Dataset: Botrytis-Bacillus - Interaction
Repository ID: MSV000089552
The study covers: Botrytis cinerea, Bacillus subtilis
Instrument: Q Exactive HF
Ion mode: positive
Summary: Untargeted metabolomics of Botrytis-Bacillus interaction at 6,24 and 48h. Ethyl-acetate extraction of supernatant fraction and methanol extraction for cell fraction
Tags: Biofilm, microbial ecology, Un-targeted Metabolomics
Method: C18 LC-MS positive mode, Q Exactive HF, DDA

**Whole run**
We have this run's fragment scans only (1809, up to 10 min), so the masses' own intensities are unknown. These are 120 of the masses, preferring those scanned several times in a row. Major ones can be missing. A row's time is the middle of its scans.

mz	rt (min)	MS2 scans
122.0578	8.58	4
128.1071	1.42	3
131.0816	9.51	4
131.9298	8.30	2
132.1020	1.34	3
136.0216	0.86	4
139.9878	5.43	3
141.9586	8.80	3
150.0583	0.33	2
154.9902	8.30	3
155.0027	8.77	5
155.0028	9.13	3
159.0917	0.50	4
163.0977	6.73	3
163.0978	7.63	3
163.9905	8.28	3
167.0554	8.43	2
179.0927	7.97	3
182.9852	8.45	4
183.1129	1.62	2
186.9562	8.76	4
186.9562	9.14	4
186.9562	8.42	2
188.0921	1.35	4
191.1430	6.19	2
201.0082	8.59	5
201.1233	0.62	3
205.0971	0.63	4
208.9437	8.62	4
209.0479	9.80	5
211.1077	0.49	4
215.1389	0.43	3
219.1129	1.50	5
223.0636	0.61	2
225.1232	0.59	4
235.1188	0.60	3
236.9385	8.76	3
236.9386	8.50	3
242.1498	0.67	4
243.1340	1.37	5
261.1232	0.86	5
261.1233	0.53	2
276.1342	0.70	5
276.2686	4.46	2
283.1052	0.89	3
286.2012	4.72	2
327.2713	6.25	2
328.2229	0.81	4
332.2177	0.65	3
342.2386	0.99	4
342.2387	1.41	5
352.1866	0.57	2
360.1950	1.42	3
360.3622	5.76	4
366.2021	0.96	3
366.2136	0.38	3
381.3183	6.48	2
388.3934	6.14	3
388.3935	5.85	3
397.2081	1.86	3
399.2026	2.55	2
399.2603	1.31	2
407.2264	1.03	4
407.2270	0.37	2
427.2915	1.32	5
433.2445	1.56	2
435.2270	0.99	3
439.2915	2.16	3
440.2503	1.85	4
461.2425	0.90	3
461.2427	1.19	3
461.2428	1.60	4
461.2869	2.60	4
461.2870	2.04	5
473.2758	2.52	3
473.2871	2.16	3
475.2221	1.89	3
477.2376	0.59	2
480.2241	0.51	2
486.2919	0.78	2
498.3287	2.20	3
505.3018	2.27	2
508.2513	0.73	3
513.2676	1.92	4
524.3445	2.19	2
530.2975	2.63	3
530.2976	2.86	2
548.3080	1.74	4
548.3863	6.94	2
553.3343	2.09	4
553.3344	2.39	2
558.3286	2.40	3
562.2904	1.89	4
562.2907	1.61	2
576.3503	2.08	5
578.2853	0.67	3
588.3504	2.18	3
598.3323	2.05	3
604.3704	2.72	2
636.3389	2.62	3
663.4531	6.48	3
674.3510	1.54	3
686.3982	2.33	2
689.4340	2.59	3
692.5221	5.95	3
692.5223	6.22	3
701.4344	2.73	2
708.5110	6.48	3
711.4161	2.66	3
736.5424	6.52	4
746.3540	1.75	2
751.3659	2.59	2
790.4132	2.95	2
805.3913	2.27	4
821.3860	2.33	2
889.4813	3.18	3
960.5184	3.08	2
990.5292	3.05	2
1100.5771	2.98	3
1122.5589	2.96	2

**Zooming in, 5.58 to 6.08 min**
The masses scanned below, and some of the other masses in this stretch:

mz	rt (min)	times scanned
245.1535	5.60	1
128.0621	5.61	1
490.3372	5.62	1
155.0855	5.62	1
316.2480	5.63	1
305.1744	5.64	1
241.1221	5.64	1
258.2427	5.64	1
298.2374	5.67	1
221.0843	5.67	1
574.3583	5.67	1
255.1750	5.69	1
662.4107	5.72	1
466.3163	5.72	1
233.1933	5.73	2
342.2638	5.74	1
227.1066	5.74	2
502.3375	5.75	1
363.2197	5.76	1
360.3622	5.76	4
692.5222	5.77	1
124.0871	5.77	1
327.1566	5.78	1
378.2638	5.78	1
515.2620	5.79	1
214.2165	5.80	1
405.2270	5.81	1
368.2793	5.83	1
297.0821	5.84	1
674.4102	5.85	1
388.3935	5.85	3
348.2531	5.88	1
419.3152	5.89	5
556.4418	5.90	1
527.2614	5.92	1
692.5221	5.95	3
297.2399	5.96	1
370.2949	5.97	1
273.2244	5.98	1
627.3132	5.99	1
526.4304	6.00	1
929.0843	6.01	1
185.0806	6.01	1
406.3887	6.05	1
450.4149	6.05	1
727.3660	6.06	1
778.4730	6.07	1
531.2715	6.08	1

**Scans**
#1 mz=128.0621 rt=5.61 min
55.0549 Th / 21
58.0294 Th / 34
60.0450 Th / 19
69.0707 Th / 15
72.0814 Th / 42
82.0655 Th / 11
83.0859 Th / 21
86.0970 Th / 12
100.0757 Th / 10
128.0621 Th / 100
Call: Formula: undetermined. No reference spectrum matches.

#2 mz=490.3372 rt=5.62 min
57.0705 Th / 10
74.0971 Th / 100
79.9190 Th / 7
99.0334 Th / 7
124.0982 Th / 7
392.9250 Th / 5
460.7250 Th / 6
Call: Best ion formula, uncertain: C25H48NO8+. This ion alone may not settle the call. Confidence 0.70.
Annotated peaks: 74.0971 C4H12N+ | 57.0705 C4H9+

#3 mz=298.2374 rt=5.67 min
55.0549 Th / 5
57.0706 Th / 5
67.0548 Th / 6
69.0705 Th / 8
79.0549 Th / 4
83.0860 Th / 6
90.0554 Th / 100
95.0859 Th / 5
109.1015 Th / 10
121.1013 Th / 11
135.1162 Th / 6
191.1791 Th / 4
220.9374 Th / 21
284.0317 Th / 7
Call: Tentatively the lipid FA 14:1 amide of alanine (C17H31NO3, [M+H]+). Confidence 0.75.
Annotated peaks: 191.1791 C14H23+ | 135.1162 C10H15+ | 121.1013 C9H13+ | 109.1015 C8H13+ | 95.0859 C7H11+ | 90.0554 C3H8NO2+ | 83.0860 C6H11+ | 79.0549 C6H7+ | 69.0705 C5H9+ | 67.0548 C5H7+ | 57.0706 C4H9+ | 55.0549 C4H7+

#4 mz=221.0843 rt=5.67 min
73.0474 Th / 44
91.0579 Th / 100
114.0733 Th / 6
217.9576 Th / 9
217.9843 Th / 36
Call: Likely metal adduct ion. Confidence 0.97.

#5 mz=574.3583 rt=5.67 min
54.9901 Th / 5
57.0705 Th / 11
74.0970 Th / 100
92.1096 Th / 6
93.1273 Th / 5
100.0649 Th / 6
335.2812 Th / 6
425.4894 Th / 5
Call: By mass alone: 74.0970 C4H12N+, 57.0705 C4H9+. Ranked ion formulas (unconfirmed): C29H52NO10+ 0.44. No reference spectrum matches.

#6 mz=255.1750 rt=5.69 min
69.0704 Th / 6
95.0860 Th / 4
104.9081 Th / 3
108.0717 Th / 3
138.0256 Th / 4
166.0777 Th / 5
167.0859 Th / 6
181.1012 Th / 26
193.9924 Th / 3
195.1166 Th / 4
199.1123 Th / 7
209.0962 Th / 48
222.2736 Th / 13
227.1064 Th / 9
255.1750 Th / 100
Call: The ion is C13H28NaOS+. This ion alone may not settle the call.

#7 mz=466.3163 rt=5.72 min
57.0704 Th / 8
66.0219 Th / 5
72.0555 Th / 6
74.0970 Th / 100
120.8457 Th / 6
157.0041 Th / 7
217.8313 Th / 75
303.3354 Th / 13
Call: Best ion formula, uncertain: C26H44NO6+. Confidence 0.69.
Annotated peaks: 74.0970 C4H12N+ | 57.0704 C4H9+

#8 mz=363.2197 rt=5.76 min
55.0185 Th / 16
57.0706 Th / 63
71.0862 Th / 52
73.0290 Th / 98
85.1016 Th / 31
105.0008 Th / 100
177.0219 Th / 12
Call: Best ion formula, uncertain: C18H35O5S+. Confidence 0.80.
Chance of each structure for C18H34O5S [M+H]+: CCCCCCCCCCCCOC(=O)CCS(=O)CCC(=O)O (in silico) 17% | not listed 83%
Annotated peaks: 177.0219 C6H9O4S+ | 105.0008 C3H5O2S+ | 85.1016 C6H13+ | 73.0290 C3H5O2+ | 71.0862 C5H11+ | 57.0706 C4H9+ | 55.0185 C3H3O+

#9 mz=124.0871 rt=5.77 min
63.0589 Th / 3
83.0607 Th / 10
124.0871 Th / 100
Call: Best ion formula, uncertain: C6H10N3+. This scan alone may not settle the call. Confidence 0.87.
Annotated peaks: 124.0871 C6H10N3+ (precursor) | 83.0607 C4H7N2+ loss of C2H3N

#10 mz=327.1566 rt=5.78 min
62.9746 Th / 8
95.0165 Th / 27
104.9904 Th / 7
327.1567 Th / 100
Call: Best ion formula, uncertain: C18H24NaO4+. This scan alone may not settle the call.

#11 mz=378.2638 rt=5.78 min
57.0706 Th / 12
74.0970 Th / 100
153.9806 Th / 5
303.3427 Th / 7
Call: The ion is C22H36NO4+. This scan alone may not settle the call. Confidence 0.98.
Chance of each structure for C22H35NO4 [M+H]+: p-nitrophenyl palmitate, CCCCCCCCCCCCCCCC(=O)Oc1ccc([N+](=O)[O-])cc1 7% | pentadecyl 4-nitrobenzoate, CCCCCCCCCCCCCCCOC(=O)c1ccc([N+](=O)[O-])cc1 3% | not listed 90%
Annotated peaks: 74.0970 C4H12N+ | 57.0706 C4H9+

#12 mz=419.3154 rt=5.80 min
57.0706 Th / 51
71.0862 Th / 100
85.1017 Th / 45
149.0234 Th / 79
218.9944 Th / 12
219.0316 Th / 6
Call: Likely formula C26H42O4 ([M+H]+, ion C26H43O4+). Confidence 0.97. Class: Benzene and substituted derivatives.
Annotated peaks: 149.0234 C8H5O3+ | 85.1017 C6H13+ | 71.0862 C5H11+ | 57.0706 C4H9+

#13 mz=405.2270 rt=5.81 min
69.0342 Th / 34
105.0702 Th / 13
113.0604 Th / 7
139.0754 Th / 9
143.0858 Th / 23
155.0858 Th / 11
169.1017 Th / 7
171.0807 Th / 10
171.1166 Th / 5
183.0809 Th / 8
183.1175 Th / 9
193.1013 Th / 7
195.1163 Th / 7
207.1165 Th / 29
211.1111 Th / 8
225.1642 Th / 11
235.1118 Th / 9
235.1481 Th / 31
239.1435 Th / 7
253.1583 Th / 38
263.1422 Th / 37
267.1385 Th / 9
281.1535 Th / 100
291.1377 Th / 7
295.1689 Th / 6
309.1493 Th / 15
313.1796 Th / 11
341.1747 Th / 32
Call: Likely formula C23H32O6 ([M+H]+, ion C23H33O6+). Confidence 0.80.
Annotated peaks: 341.1747 C21H25O4+ | 313.1796 C20H25O3+ loss of C3H8O3 | 309.1493 C20H21O3+ | 295.1689 C20H23O2+ | 291.1377 C20H19O2+ | 253.1583 C18H21O+ | 239.1435 C17H19O+ | 225.1642 C17H21+ | 207.1165 C16H15+ | 195.1163 C15H15+ | 193.1013 C15H13+ | 183.1175 C14H15+ | 183.0809 C13H11O+ | 171.1166 C13H15+ | 171.0807 C12H11O+ | 169.1017 C13H13+ | 155.0858 C12H11+ | 143.0858 C11H11+ | 139.0754 C8H11O2+ | 113.0604 C6H9O2+ | 105.0702 C8H9+ | 69.0342 C4H5O+

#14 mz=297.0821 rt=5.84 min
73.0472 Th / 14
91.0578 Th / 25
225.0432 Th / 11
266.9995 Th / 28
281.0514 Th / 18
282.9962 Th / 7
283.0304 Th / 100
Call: Reads as iron adduct ion (FeC10H25O4S+). Confidence 0.68.

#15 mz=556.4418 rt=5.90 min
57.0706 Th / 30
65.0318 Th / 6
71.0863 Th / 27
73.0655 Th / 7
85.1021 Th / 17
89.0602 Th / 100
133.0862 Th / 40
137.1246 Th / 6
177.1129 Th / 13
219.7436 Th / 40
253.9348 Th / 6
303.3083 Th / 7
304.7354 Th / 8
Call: Likely Octaethylene glycol monododecyl ether, CCCCCCCCCCCCOCCOCCOCCOCCOCCOCCOCCOCCO or a close isomer (C28H58O9, [M+NH4]+). Confidence 0.72. Class: Organooxygen compounds.
Annotated peaks: 177.1129 C8H17O4+ | 133.0862 C6H13O3+ | 89.0602 C4H9O2+ | 85.1021 C6H13+ | 73.0655 C4H9O+ | 71.0863 C5H11+ | 57.0706 C4H9+

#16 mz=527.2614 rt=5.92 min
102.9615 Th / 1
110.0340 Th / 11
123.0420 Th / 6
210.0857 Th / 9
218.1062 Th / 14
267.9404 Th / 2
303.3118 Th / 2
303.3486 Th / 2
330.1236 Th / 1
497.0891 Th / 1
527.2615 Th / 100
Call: Best ion formula, uncertain: C28H40NaO8+. Confidence 0.62.
Annotated peaks: 527.2615 C28H40NaO8+ (precursor) | 123.0420 C5H8NaO2+

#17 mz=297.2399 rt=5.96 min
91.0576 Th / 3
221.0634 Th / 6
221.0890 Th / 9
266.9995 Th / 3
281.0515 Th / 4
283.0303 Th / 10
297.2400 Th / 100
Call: Likely siloxane background ion. This scan alone may not settle the call. Confidence 0.93.

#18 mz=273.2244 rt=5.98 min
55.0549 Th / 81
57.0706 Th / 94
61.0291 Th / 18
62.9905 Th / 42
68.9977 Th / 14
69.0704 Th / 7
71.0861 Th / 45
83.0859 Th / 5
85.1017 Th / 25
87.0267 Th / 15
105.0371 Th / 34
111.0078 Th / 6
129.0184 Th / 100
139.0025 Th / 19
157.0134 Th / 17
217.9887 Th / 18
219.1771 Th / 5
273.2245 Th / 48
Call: Likely formula C16H32OS ([M+H]+, ion C16H33OS+). Confidence 0.76.
Annotated peaks: 273.2245 C16H33OS+ (precursor) | 219.1771 C12H27OS+ loss of C4H6 | 105.0371 C4H9OS+ | 87.0267 C4H7S+ | 85.1017 C6H13+ | 83.0859 C6H11+ | 71.0861 C5H11+ | 69.0704 C5H9+ | 62.9905 CH3OS+ | 57.0706 C4H9+ | 55.0549 C4H7+

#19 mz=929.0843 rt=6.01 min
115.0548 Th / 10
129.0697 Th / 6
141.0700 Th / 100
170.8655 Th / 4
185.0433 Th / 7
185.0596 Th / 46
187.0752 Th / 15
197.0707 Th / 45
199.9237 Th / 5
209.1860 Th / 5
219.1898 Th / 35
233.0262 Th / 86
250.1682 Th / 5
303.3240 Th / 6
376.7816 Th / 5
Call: By mass alone: 141.0700 C11H9+, 129.0697 C10H9+, 115.0548 C9H7+. Formula: undetermined. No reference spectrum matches.

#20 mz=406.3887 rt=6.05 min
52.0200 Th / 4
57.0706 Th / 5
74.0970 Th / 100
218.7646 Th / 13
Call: Best ion formula, uncertain: C23H52NO4+. This scan alone may not settle the call. Confidence 0.73.
Annotated peaks: 74.0970 C4H12N+ | 57.0706 C4H9+

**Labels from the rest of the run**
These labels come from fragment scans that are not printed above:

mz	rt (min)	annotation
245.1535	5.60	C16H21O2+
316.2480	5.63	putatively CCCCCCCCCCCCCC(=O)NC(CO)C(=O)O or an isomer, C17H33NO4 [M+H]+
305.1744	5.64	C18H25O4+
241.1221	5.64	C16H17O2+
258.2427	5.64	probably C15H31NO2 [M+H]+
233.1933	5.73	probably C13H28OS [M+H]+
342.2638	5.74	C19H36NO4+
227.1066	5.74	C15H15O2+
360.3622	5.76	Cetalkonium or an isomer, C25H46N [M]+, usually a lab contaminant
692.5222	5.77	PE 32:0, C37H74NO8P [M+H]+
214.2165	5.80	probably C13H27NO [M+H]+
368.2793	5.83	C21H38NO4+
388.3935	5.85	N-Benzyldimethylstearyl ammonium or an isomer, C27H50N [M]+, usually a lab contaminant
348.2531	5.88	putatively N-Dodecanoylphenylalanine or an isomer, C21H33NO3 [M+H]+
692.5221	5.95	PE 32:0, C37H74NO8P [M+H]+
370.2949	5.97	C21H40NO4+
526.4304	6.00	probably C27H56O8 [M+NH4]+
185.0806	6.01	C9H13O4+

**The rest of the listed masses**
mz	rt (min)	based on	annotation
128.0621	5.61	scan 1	no label
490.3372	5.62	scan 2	tentatively C25H48NO8+
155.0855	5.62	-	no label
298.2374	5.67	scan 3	tentatively FA 14:1 amide of alanine, C17H31NO3 [M+H]+
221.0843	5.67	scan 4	probably a metal adduct ion
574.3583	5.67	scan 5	no label
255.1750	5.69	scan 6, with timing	probably [M+Na]+ of the molecule that gives 233.1933 (C13H28OS)
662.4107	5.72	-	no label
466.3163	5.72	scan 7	tentatively C26H44NO6+
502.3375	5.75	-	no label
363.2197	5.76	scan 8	tentatively C18H35O5S+
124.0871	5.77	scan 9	tentatively C6H10N3+
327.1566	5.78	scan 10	tentatively C18H24NaO4+
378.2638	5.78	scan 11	probably C22H36NO4+
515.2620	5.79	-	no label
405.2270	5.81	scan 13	probably C23H32O6 [M+H]+
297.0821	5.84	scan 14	probably an iron adduct ion
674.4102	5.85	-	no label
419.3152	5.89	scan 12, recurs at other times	probably C26H42O4 [M+H]+ (perhaps background, or a peak's tail)
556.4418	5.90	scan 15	likely Octaethylene glycol monododecyl ether or an isomer, C28H58O9 [M+NH4]+, usually a lab contaminant
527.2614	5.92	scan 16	tentatively C28H40NaO8+
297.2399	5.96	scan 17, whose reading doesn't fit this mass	no label
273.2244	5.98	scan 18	probably C16H32OS [M+H]+
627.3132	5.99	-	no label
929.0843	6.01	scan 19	no label
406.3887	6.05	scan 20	tentatively C23H52NO4+
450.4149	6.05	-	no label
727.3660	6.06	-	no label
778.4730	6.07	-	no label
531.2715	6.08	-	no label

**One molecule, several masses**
- At 5.73 min, 2 masses probably come from one molecule, C13H28OS: 233.1933 [M+H]+ and 255.1750 [M+Na]+.